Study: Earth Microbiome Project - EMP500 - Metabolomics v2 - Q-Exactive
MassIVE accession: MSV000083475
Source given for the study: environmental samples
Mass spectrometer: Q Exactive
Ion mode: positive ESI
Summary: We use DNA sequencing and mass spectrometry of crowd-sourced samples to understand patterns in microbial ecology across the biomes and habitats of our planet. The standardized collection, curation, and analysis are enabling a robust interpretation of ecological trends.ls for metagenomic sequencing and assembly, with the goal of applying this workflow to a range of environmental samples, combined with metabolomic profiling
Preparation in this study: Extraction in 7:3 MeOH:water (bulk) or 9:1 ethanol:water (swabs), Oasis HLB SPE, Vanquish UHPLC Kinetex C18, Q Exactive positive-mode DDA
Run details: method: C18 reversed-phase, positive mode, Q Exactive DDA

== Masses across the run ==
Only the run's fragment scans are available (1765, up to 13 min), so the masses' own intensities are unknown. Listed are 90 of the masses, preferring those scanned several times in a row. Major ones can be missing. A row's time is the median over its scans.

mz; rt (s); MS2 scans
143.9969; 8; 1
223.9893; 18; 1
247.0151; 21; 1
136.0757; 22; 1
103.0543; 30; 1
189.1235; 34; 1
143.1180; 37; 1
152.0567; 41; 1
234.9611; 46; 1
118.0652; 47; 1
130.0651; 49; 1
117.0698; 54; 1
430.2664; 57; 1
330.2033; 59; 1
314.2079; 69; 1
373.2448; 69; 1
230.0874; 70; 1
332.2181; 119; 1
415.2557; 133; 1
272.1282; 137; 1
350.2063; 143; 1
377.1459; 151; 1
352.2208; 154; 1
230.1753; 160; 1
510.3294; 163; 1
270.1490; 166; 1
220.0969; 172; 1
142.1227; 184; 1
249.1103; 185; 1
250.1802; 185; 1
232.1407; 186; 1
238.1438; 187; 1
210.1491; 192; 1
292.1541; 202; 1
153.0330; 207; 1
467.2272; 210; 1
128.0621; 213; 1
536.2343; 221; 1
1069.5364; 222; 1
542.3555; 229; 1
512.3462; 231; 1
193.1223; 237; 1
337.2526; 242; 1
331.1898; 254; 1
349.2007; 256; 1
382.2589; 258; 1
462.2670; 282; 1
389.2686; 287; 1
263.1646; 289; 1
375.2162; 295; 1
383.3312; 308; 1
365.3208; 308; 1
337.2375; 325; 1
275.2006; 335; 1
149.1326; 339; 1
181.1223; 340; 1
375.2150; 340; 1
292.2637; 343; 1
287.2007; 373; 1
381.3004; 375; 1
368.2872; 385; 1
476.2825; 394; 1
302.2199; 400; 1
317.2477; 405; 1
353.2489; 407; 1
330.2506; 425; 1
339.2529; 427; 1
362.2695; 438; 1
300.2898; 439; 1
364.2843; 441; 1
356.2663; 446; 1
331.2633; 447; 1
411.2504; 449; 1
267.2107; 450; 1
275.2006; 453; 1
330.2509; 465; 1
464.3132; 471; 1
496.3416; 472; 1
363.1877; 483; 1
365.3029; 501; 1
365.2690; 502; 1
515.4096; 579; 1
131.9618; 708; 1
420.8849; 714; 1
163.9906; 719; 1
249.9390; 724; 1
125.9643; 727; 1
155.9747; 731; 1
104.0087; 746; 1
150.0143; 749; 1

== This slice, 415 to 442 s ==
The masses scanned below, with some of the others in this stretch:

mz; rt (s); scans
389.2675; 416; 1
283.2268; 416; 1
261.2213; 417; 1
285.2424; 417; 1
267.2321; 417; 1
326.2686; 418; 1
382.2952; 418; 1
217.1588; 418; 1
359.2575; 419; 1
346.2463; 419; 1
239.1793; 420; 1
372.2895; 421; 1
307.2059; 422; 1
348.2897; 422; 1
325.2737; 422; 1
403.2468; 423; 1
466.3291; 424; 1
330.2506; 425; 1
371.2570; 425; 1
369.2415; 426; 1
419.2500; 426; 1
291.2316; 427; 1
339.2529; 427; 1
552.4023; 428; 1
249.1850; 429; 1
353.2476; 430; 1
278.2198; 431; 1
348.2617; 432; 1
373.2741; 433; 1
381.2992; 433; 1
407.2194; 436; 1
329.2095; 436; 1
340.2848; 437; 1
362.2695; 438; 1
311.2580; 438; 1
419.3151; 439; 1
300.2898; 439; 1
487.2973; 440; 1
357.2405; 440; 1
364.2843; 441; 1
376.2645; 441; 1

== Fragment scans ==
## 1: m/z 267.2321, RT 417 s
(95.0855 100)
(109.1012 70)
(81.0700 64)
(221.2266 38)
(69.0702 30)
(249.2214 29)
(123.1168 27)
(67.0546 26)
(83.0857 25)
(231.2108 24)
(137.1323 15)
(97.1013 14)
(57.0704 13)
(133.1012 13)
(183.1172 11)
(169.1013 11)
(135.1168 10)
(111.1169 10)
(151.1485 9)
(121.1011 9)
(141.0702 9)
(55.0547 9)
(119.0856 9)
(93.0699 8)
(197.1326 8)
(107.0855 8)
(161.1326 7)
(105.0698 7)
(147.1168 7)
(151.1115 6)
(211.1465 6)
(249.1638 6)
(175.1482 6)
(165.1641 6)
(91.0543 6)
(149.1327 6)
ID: The ion is C17H31O2+.
Peak formulas, by exact mass:
- 55.0547 C4H7+
- 57.0704 C4H9+
- 67.0546 C5H7+
- 69.0702 C5H9+
- 81.0700 C6H9+
- 83.0857 C6H11+
- 91.0543 C7H7+
- 93.0699 C7H9+
- 95.0855 C7H11+
- 97.1013 C7H13+
- 105.0698 C8H9+
- 107.0855 C8H11+
- 109.1012 C8H13+
- 111.1169 C8H15+
- 119.0856 C9H11+
- 121.1011 C9H13+
- 123.1168 C9H15+
- 135.1168 C10H15+
- 137.1323 C10H17+
- 149.1327 C11H17+
- 151.1115 C10H15O+
- 151.1485 C11H19+
- 165.1641 C12H21+
- 221.2266 C16H29+ (CH2O2 lost)
- 231.2108 C17H27+ (2 H2O lost)
- 249.2214 C17H29O+ (H2O lost)

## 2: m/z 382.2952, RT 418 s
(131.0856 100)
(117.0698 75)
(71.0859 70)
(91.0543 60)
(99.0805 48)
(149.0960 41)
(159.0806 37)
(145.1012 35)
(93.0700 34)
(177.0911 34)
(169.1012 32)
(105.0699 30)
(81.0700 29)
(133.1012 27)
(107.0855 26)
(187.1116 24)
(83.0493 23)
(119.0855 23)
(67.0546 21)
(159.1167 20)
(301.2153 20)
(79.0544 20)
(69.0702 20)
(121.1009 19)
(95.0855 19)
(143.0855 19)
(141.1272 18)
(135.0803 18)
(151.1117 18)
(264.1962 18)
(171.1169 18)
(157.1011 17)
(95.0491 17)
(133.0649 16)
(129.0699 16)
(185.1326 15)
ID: The ion is C22H40NO4+.
Peak formulas, by exact mass:
- 67.0546 C5H7+
- 69.0702 C5H9+
- 71.0859 C5H11+
- 79.0544 C6H7+
- 81.0700 C6H9+
- 83.0493 C5H7O+
- 91.0543 C7H7+
- 93.0700 C7H9+
- 95.0491 C6H7O+
- 95.0855 C7H11+
- 99.0805 C6H11O+
- 105.0699 C8H9+
- 107.0855 C8H11+
- 117.0698 C9H9+
- 119.0855 C9H11+
- 121.1009 C9H13+
- 129.0699 C10H9+
- 133.0649 C9H9O+
- 135.0803 C9H11O+
- 141.1272 C9H17O+
- 143.0855 C11H11+
- 145.1012 C11H13+
- 149.0960 C10H13O+
- 151.1117 C10H15O+
- 157.1011 C12H13+
- 159.0806 C11H11O+
- 159.1167 C12H15+
- 169.1012 C13H13+
- 171.1169 C13H15+
- 177.0911 C11H13O2+
- 185.1326 C14H17+
- 187.1116 C13H15O+
- 264.1962 C16H26NO2+
- 301.2153 C20H29O2+

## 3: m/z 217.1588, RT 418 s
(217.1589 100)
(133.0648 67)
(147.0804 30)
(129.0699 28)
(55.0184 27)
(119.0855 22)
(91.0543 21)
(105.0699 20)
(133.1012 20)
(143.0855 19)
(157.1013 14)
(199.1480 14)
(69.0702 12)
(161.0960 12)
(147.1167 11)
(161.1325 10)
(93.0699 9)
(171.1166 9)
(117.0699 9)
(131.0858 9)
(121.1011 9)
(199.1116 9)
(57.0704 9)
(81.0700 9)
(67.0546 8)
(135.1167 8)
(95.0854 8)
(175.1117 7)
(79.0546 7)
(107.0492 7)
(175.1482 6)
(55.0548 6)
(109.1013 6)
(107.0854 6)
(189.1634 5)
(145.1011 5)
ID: The ion is C15H21O+.
Peak formulas, by exact mass:
- 55.0184 C3H3O+
- 55.0548 C4H7+
- 57.0704 C4H9+
- 67.0546 C5H7+
- 69.0702 C5H9+
- 79.0546 C6H7+
- 81.0700 C6H9+
- 91.0543 C7H7+
- 93.0699 C7H9+
- 95.0854 C7H11+
- 105.0699 C8H9+
- 107.0492 C7H7O+
- 107.0854 C8H11+
- 109.1013 C8H13+
- 117.0699 C9H9+
- 119.0855 C9H11+ (C6H10O lost)
- 121.1011 C9H13+ (C6H8O lost)
- 129.0699 C10H9+ (C5H12O lost)
- 133.0648 C9H9O+ (C6H12 lost)
- 135.1167 C10H15+ (C5H6O lost)
- 143.0855 C11H11+ (C4H10O lost)
- 145.1011 C11H13+ (C4H8O lost)
- 147.0804 C10H11O+ (C5H10 lost)
- 147.1167 C11H15+ (C4H6O lost)
- 157.1013 C12H13+ (C3H8O lost)
- 161.0960 C11H13O+ (C4H8 lost)
- 161.1325 C12H17+ (C3H4O lost)
- 171.1166 C13H15+ (C2H6O lost)
- 175.1117 C12H15O+ (C3H6 lost)
- 175.1482 C13H19+ (C2H2O lost)
- 189.1634 C14H21+ (CO lost)
- 199.1480 C15H19+ (H2O lost)
- 217.1589 C15H21O+ precursor

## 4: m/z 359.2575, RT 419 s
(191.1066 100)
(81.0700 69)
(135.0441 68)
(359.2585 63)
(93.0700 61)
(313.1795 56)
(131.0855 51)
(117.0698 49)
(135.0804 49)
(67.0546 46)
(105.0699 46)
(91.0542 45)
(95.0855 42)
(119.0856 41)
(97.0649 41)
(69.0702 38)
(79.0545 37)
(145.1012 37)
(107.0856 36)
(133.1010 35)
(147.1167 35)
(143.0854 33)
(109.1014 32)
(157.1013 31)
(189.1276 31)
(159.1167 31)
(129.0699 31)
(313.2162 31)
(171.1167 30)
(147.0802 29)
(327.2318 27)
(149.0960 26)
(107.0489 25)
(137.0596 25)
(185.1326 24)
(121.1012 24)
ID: Best ion formula, uncertain: C23H35O3+. A better scan would help confirm this.
Peak formulas, by exact mass:
- 67.0546 C5H7+
- 69.0702 C5H9+
- 79.0545 C6H7+
- 81.0700 C6H9+
- 91.0542 C7H7+
- 93.0700 C7H9+
- 95.0855 C7H11+
- 97.0649 C6H9O+
- 105.0699 C8H9+
- 107.0489 C7H7O+
- 107.0856 C8H11+
- 109.1014 C8H13+
- 117.0698 C9H9+
- 119.0856 C9H11+
- 121.1012 C9H13+
- 129.0699 C10H9+
- 135.0441 C8H7O2+
- 135.0804 C9H11O+
- 137.0596 C8H9O2+
- 143.0854 C11H11+
- 145.1012 C11H13+
- 147.0802 C10H11O+
- 147.1167 C11H15+
- 149.0960 C10H13O+
- 157.1013 C12H13+
- 159.1167 C12H15+
- 171.1167 C13H15+
- 185.1326 C14H17+
- 189.1276 C13H17O+
- 191.1066 C12H15O2+
- 313.2162 C21H29O2+ (C2H6O lost)
- 327.2318 C22H31O2+ (CH4O lost)
- 359.2585 C23H35O3+ precursor

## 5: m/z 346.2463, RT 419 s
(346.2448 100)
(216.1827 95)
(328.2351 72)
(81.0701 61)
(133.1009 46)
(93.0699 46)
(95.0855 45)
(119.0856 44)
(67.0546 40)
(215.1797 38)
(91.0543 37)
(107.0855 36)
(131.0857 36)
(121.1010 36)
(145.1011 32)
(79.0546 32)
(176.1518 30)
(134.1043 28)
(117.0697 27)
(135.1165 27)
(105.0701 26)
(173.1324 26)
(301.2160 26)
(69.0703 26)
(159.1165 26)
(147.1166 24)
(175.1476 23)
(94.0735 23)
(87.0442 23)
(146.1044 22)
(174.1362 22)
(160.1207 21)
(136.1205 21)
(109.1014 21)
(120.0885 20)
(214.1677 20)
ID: Best ion formula, uncertain: C22H33O3+. The selected precursor is its M+1 isotope peak.

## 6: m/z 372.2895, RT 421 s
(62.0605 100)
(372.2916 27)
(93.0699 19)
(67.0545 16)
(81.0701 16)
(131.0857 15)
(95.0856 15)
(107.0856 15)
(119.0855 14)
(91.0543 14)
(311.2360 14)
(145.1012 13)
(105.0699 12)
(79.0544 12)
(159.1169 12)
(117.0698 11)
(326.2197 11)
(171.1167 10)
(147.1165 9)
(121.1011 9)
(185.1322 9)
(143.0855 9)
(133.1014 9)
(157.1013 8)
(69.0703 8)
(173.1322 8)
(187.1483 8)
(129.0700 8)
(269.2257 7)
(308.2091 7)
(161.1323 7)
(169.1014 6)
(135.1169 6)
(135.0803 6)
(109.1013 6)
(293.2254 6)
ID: Fragments are those of a N-acylethanolamine. Mass fits NAE 22:6, C24H37NO2, as [M+H]+.
Peak formulas, by exact mass:
- 62.0605 C2H8NO+
- 67.0545 C5H7+
- 69.0703 C5H9+
- 79.0544 C6H7+
- 81.0701 C6H9+
- 91.0543 C7H7+
- 93.0699 C7H9+
- 95.0856 C7H11+
- 105.0699 C8H9+
- 107.0856 C8H11+
- 109.1013 C8H13+
- 117.0698 C9H9+
- 119.0855 C9H11+
- 121.1011 C9H13+
- 129.0700 C10H9+
- 135.0803 C9H11O+
- 135.1169 C10H15+
- 143.0855 C11H11+
- 145.1012 C11H13+
- 147.1165 C11H15+
- 157.1013 C12H13+
- 159.1169 C12H15+
- 161.1323 C12H17+
- 169.1014 C13H13+
- 171.1167 C13H15+
- 173.1322 C13H17+
- 185.1322 C14H17+
- 187.1483 C14H19+
- 269.2257 C20H29+
- 293.2254 C22H29+
- 311.2360 C22H31O+ (C2H7NO lost)
- 372.2916 C24H38NO2+ precursor

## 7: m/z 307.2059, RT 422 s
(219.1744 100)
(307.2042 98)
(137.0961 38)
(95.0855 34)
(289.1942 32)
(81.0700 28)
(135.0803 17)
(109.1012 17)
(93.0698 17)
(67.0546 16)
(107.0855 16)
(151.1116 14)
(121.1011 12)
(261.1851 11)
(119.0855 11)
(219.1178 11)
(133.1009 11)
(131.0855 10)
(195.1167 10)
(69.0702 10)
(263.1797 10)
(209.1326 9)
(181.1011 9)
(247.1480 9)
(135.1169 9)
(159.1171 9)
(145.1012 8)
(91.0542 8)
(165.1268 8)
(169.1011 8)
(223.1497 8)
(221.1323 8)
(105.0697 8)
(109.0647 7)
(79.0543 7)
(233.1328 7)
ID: Best ion formula, uncertain: C22H27O+.
Peak formulas, by exact mass:
- 67.0546 C5H7+
- 69.0702 C5H9+
- 79.0543 C6H7+
- 81.0700 C6H9+
- 91.0542 C7H7+
- 93.0698 C7H9+
- 95.0855 C7H11+
- 105.0697 C8H9+
- 107.0855 C8H11+
- 109.0647 C7H9O+
- 109.1012 C8H13+
- 119.0855 C9H11+
- 121.1011 C9H13+
- 135.0803 C9H11O+
- 135.1169 C10H15+
- 137.0961 C9H13O+
- 145.1012 C11H13+
- 151.1116 C10H15O+
- 159.1171 C12H15+
- 165.1268 C11H17O+
- 169.1011 C13H13+
- 181.1011 C14H13+
- 195.1167 C15H15+
- 209.1326 C16H17+ (C6H10O lost)
- 219.1178 C17H15+ (C5H12O lost)
- 219.1744 C15H23O+ (C7H4 lost)
- 221.1323 C17H17+ (C5H10O lost)
- 233.1328 C18H17+ (C4H10O lost)
- 247.1480 C19H19+ (C3H8O lost)
- 263.1797 C20H23+ (C2H4O lost)
- 289.1942 C22H25+ (H2O lost)
- 307.2042 C22H27O+ precursor

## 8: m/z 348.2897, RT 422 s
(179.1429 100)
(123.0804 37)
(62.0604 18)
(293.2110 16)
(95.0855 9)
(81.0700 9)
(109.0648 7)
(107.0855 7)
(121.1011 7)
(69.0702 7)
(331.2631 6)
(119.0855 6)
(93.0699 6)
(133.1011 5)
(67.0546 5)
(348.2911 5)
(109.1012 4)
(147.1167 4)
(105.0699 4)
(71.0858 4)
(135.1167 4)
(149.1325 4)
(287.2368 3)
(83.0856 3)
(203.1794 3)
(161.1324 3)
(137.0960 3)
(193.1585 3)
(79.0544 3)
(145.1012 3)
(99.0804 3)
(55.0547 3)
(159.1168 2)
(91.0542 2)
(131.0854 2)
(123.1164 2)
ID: The ion is C22H38NO2+.
Peak formulas, by exact mass:
- 62.0604 C2H8NO+
- 67.0546 C5H7+
- 69.0702 C5H9+
- 81.0700 C6H9+
- 93.0699 C7H9+
- 95.0855 C7H11+
- 105.0699 C8H9+
- 107.0855 C8H11+
- 109.0648 C7H9O+
- 109.1012 C8H13+
- 119.0855 C9H11+
- 121.1011 C9H13+
- 123.0804 C8H11O+
- 147.1167 C11H15+
- 179.1429 C12H19O+
- 331.2631 C22H35O2+ (NH3 lost)
- 348.2911 C22H38NO2+ precursor

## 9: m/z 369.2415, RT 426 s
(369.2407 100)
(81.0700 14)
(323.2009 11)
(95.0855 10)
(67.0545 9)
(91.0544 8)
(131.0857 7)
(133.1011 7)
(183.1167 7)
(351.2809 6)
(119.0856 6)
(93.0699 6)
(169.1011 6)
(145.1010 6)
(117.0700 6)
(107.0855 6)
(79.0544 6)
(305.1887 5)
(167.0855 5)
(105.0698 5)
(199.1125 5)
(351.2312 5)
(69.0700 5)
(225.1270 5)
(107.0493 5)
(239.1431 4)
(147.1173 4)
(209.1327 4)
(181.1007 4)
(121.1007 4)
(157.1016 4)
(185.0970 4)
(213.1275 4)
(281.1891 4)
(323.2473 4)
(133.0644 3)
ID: Best ion formula, uncertain: C22H34NaO3+. This ion alone may not settle the call.
Peak formulas, by exact mass:
- 67.0545 C5H7+
- 69.0700 C5H9+
- 79.0544 C6H7+
- 81.0700 C6H9+
- 91.0544 C7H7+
- 93.0699 C7H9+
- 95.0855 C7H11+
- 105.0698 C8H9+
- 107.0493 C7H7O+
- 107.0855 C8H11+
- 117.0700 C9H9+
- 119.0856 C9H11+
- 121.1007 C9H13+
- 133.0644 C9H9O+
- 145.1010 C11H13+
- 147.1173 C11H15+
- 157.1016 C12H13+
- 167.0855 C13H11+
- 169.1011 C13H13+
- 181.1007 C14H13+
- 183.1167 C14H15+
- 185.0970 C13H13O+
- 199.1125 C14H15O+
- 213.1275 C15H17O+
- 281.1891 C20H25O+
- 369.2407 C22H34NaO3+ precursor

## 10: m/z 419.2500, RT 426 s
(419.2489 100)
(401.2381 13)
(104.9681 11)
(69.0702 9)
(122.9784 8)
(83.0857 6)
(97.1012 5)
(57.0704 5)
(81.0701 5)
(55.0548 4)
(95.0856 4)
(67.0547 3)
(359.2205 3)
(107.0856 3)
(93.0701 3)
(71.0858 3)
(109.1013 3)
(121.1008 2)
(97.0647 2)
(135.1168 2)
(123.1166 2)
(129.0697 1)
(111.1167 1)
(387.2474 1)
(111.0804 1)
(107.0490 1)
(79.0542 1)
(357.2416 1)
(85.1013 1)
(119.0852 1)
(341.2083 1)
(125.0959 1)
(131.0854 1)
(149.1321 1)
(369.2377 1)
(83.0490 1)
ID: Precursor loses H2O to 401.2381. By mass alone: 149.1321 C11H17+, 135.1168 C10H15+, 129.0697 C10H9+, 125.0959 C8H13O+, 123.1166 C9H15+, 121.1008 C9H13+, 119.0852 C9H11+, 111.1167 C8H15+, 111.0804 C7H11O+, 109.1013 C8H13+, 107.0856 C8H11+, 107.0490 C7H7O+, 97.1012 C7H13+, 97.0647 C6H9O+, 95.0856 C7H11+, 93.0701 C7H9+, 85.1013 C6H13+, 83.0857 C6H11+, 83.0490 C5H7O+, 81.0701 C6H9+, 79.0542 C6H7+, 71.0858 C5H11+, 69.0702 C5H9+, 67.0547 C5H7+, 57.0704 C4H9+, 55.0548 C4H7+. No formula scored well. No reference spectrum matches.

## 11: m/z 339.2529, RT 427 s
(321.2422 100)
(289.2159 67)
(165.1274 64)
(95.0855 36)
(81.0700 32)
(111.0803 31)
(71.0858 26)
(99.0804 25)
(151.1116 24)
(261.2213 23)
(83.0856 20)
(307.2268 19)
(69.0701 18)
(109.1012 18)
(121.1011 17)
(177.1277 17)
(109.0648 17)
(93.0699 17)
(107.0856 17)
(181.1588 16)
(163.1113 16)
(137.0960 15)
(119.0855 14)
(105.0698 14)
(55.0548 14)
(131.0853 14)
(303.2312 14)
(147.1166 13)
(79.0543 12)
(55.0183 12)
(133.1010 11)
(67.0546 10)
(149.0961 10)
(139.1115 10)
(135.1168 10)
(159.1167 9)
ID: Ion C20H35O4+, likely [M+H]+ of C20H34O4; structure open.
Peak formulas, by exact mass:
- 55.0183 C3H3O+
- 55.0548 C4H7+
- 67.0546 C5H7+
- 69.0701 C5H9+
- 71.0858 C5H11+
- 79.0543 C6H7+
- 81.0700 C6H9+
- 83.0856 C6H11+
- 93.0699 C7H9+
- 95.0855 C7H11+
- 99.0804 C6H11O+
- 105.0698 C8H9+
- 107.0856 C8H11+
- 109.0648 C7H9O+
- 109.1012 C8H13+
- 111.0803 C7H11O+
- 119.0855 C9H11+
- 121.1011 C9H13+
- 135.1168 C10H15+
- 137.0960 C9H13O+
- 139.1115 C9H15O+
- 147.1166 C11H15+
- 149.0961 C10H13O+
- 151.1116 C10H15O+
- 159.1167 C12H15+
- 163.1113 C11H15O+
- 165.1274 C11H17O+
- 177.1277 C12H17O+
- 181.1588 C12H21O+
- 261.2213 C18H29O+ (C2H6O3 lost)
- 289.2159 C19H29O2+
- 303.2312 C20H31O2+ (2 H2O lost)
- 307.2268 C19H31O3+ (CH4O lost)
- 321.2422 C20H33O3+ (H2O lost)

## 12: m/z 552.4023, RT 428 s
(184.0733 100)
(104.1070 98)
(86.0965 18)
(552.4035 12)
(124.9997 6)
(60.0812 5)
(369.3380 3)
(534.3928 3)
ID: lysophosphatidylcholine; LPC 20:0; C28H58NO7P; [M+H]+. Branching and the place of the chain on the backbone are not determined.
Peak formulas, by exact mass:
- 60.0812 C3H10N+
- 86.0965 C5H12N+
- 104.1070 C5H14NO+
- 124.9997 C2H6O4P+
- 184.0733 C5H15NO4P+
- 552.4035 C28H59NO7P+ precursor

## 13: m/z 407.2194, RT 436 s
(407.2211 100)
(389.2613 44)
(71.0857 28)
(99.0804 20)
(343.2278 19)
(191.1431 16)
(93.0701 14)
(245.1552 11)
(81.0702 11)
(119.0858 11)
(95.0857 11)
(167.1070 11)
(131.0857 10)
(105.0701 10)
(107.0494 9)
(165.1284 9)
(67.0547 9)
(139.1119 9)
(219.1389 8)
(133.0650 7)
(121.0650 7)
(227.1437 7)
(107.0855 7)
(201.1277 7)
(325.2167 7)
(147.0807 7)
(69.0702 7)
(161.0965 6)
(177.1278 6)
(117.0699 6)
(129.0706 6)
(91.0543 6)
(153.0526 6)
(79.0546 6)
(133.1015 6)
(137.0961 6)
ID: By mass alone: 167.1070 C10H15O2+, 139.1119 C9H15O+, 137.0961 C9H13O+, 121.0650 C8H9O+, 119.0858 C9H11+, 117.0699 C9H9+, 107.0855 C8H11+, 107.0494 C7H7O+, 105.0701 C8H9+, 99.0804 C6H11O+, 95.0857 C7H11+, 93.0701 C7H9+, 91.0543 C7H7+, 81.0702 C6H9+, 79.0546 C6H7+, 71.0857 C5H11+, 69.0702 C5H9+, 67.0547 C5H7+. No formula scored well. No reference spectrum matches.

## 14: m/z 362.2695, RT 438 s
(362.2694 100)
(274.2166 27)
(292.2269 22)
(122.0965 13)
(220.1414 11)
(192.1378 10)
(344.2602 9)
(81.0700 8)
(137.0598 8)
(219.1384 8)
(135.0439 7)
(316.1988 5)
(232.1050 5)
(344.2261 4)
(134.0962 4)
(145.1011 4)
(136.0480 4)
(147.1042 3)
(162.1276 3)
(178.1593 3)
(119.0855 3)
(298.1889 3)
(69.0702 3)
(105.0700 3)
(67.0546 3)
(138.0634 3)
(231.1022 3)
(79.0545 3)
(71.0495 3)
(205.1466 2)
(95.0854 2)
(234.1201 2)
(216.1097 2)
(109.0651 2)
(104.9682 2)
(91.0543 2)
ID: The ion is C22H36NO3+.
Peak formulas, by exact mass:
- 67.0546 C5H7+
- 69.0702 C5H9+
- 71.0495 C4H7O+
- 79.0545 C6H7+
- 81.0700 C6H9+
- 91.0543 C7H7+
- 95.0854 C7H11+
- 105.0700 C8H9+
- 109.0651 C7H9O+
- 119.0855 C9H11+
- 122.0965 C8H12N+
- 134.0962 C9H12N+
- 135.0439 C8H7O2+
- 137.0598 C8H9O2+
- 145.1011 C11H13+
- 147.1042 C10H13N+•
- 162.1276 C11H16N+
- 178.1593 C12H20N+
- 192.1378 C12H18NO+
- 219.1384 C14H19O2+
- 274.2166 C18H28NO+ (C4H8O2 lost)
- 292.2269 C18H30NO2+ (C4H6O lost)
- 362.2694 C22H36NO3+ precursor

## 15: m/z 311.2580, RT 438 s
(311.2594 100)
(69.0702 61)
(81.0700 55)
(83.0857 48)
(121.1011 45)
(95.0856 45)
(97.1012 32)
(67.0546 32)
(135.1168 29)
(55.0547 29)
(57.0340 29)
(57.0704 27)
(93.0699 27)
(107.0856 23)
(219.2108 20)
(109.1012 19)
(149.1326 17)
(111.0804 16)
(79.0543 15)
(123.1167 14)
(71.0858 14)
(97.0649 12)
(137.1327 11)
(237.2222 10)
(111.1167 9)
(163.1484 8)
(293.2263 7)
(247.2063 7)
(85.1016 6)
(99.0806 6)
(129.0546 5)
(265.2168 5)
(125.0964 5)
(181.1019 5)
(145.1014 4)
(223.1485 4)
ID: A weak lead: MG 16:1, C19H36O4, [M+H-H2O]+.
Peak formulas, by exact mass:
- 55.0547 C4H7+
- 57.0340 C3H5O+
- 57.0704 C4H9+
- 67.0546 C5H7+
- 69.0702 C5H9+
- 71.0858 C5H11+
- 79.0543 C6H7+
- 81.0700 C6H9+
- 83.0857 C6H11+
- 85.1016 C6H13+
- 93.0699 C7H9+
- 95.0856 C7H11+
- 97.0649 C6H9O+
- 97.1012 C7H13+
- 99.0806 C6H11O+
- 107.0856 C8H11+
- 109.1012 C8H13+
- 111.0804 C7H11O+
- 111.1167 C8H15+
- 121.1011 C9H13+
- 123.1167 C9H15+
- 125.0964 C8H13O+
- 129.0546 C6H9O3+
- 135.1168 C10H15+
- 137.1327 C10H17+
- 145.1014 C11H13+
- 149.1326 C11H17+
- 163.1484 C12H19+
- 219.2108 C16H27+ (C3H8O3 lost)
- 237.2222 C16H29O+ (C3H6O2 lost)
- 247.2063 C17H27O+
- 265.2168 C17H29O2+ (C2H6O lost)
- 311.2594 C19H35O3+ precursor

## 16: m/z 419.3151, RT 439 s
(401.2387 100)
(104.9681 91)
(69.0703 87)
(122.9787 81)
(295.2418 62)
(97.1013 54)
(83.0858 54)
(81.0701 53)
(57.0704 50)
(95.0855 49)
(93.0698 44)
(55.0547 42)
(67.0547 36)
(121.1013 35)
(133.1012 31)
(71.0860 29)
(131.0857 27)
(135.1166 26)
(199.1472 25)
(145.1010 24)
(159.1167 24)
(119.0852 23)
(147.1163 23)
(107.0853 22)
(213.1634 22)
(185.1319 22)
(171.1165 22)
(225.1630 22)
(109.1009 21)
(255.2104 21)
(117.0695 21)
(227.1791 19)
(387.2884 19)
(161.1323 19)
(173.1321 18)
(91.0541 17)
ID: Best ion formula, uncertain: C26H43O4+.
Peak formulas, by exact mass:
- 55.0547 C4H7+
- 57.0704 C4H9+
- 67.0547 C5H7+
- 69.0703 C5H9+
- 71.0860 C5H11+
- 81.0701 C6H9+
- 83.0858 C6H11+
- 91.0541 C7H7+
- 93.0698 C7H9+
- 95.0855 C7H11+
- 97.1013 C7H13+
- 107.0853 C8H11+
- 109.1009 C8H13+
- 117.0695 C9H9+
- 119.0852 C9H11+
- 121.1013 C9H13+
- 135.1166 C10H15+
- 145.1010 C11H13+
- 147.1163 C11H15+
- 159.1167 C12H15+
- 161.1323 C12H17+
- 171.1165 C13H15+
- 173.1321 C13H17+
- 185.1319 C14H17+
- 199.1472 C15H19+
- 213.1634 C16H21+
- 225.1630 C17H21+
- 227.1791 C17H23+
- 255.2104 C19H27+
- 387.2884 C25H39O3+ (CH4O lost)

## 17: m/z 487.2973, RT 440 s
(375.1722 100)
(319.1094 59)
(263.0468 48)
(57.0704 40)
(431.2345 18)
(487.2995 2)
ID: Tentatively CC(C)(C)c1cc2c(c(C(C)(C)C)c1)OP(=O)(O)Oc1c(cc(C(C)(C)C)cc1C(C)(C)C)C2 (C29H43O4P, [M+H]+). Class: Organic phosphoric acids and derivatives.
Peak formulas, by exact mass:
- 57.0704 C4H9+
- 263.0468 C13H12O4P+
- 319.1094 C17H20O4P+
- 375.1722 C21H28O4P+
- 431.2345 C25H36O4P+ (C4H8 lost)
- 487.2995 C29H44O4P+ precursor
Possible structures for C29H43O4P [M+H]+ (probability):
- CC(C)(C)c1cc2c(c(C(C)(C)C)c1)OP(=O)(O)Oc1c(cc(C(C)(C)C)cc1C(C)(C)C)C2 54%
- CC(C)(C)c1ccc2c(C(C)(C)C)c1Cc1c(C(C)(C)C)ccc(c1C(C)(C)C)OP(=O)(O)O2 4%
- COP1(=O)Oc2c(cc(C(C)(C)C)cc2C(C)(C)C)-c2cc(C(C)(C)C)cc(C(C)(C)C)c2O1 4%
- CC(C)(C)c1cc2c(c(C(C)(C)C)c1)Cc1c(cc(C(C)(C)C)cc1C(C)(C)C)OP(=O)(O)O2 4%
- other 34%

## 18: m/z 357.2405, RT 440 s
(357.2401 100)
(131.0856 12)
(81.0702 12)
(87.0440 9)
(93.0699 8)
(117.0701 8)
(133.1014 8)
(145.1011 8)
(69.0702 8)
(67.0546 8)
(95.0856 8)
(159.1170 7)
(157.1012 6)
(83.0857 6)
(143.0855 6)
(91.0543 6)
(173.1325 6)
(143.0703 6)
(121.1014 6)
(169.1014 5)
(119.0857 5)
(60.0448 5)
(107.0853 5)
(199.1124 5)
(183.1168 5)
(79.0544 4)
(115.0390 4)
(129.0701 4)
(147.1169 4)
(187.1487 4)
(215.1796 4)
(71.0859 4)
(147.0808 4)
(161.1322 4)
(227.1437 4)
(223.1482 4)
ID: Best ion formula, uncertain: C21H34NaO3+. Class: Steroids and steroid derivatives.
Peak formulas, by exact mass:
- 67.0546 C5H7+
- 69.0702 C5H9+
- 71.0859 C5H11+
- 79.0544 C6H7+
- 81.0702 C6H9+
- 83.0857 C6H11+
- 87.0440 C4H7O2+
- 91.0543 C7H7+
- 93.0699 C7H9+
- 95.0856 C7H11+
- 107.0853 C8H11+
- 115.0390 C5H7O3+
- 117.0701 C9H9+
- 119.0857 C9H11+
- 121.1014 C9H13+
- 129.0701 C10H9+
- 143.0703 C7H11O3+
- 143.0855 C11H11+
- 145.1011 C11H13+
- 147.0808 C10H11O+
- 147.1169 C11H15+
- 157.1012 C12H13+
- 159.1170 C12H15+
- 161.1322 C12H17+
- 169.1014 C13H13+
- 173.1325 C13H17+
- 183.1168 C14H15+
- 187.1487 C14H19+
- 215.1796 C16H23+
- 357.2401 C21H34NaO3+ precursor

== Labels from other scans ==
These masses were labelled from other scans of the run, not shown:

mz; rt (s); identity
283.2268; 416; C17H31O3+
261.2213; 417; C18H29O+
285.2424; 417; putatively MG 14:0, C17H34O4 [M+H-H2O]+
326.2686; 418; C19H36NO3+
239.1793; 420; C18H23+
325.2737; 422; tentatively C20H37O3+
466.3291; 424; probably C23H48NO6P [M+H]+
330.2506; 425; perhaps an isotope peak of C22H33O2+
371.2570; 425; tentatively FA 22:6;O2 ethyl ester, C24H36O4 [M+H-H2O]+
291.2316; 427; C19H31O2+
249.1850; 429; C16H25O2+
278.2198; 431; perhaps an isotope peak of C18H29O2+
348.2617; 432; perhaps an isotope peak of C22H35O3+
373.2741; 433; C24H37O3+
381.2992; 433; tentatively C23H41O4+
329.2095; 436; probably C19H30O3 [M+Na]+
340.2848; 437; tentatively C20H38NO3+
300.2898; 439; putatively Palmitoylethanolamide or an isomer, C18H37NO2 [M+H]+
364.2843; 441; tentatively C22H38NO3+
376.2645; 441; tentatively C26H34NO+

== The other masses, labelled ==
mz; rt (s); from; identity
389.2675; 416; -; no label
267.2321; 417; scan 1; C17H31O2+
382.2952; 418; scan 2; C22H40NO4+
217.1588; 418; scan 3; C15H21O+
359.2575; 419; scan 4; tentatively C23H35O3+
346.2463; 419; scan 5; perhaps an isotope peak of C22H33O3+
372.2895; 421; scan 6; NAE 22:6, C24H37NO2 [M+H]+
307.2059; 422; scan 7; tentatively C22H27O+
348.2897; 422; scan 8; C22H38NO2+
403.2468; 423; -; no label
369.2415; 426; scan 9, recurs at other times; tentatively C22H34NaO3+ (perhaps background, or a peak's tail)
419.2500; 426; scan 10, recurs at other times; no label (perhaps background, or a peak's tail)
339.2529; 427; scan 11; probably C20H34O4 [M+H]+
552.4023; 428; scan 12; LPC 20:0, C28H58NO7P [M+H]+
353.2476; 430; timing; probably [M+H-2H2O]+ of the molecule that gives 371.2570 (tentatively FA 22:6;O2 ethyl ester)
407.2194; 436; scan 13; no label
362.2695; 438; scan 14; C22H36NO3+
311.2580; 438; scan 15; tentatively MG 16:1, C19H36O4 [M+H-H2O]+
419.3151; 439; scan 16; tentatively C26H43O4+, in a PEG-type series, so probably a contaminant
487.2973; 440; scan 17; tentatively CC(C)(C)c1cc2c(c(C(C)(C)C)c1)OP(=O)(O)Oc1c(cc(C(C)(C)C)cc1C(C)(C)C)C2, C29H43O4P [M+H]+, usually a lab contaminant
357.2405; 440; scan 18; tentatively C21H34NaO3+

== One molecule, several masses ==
- At 425 s, 2 masses probably come from one molecule, tentatively FA 22:6;O2 ethyl ester (C24H36O4): 371.2570 [M+H-H2O]+ and 353.2476 [M+H-2H2O]+.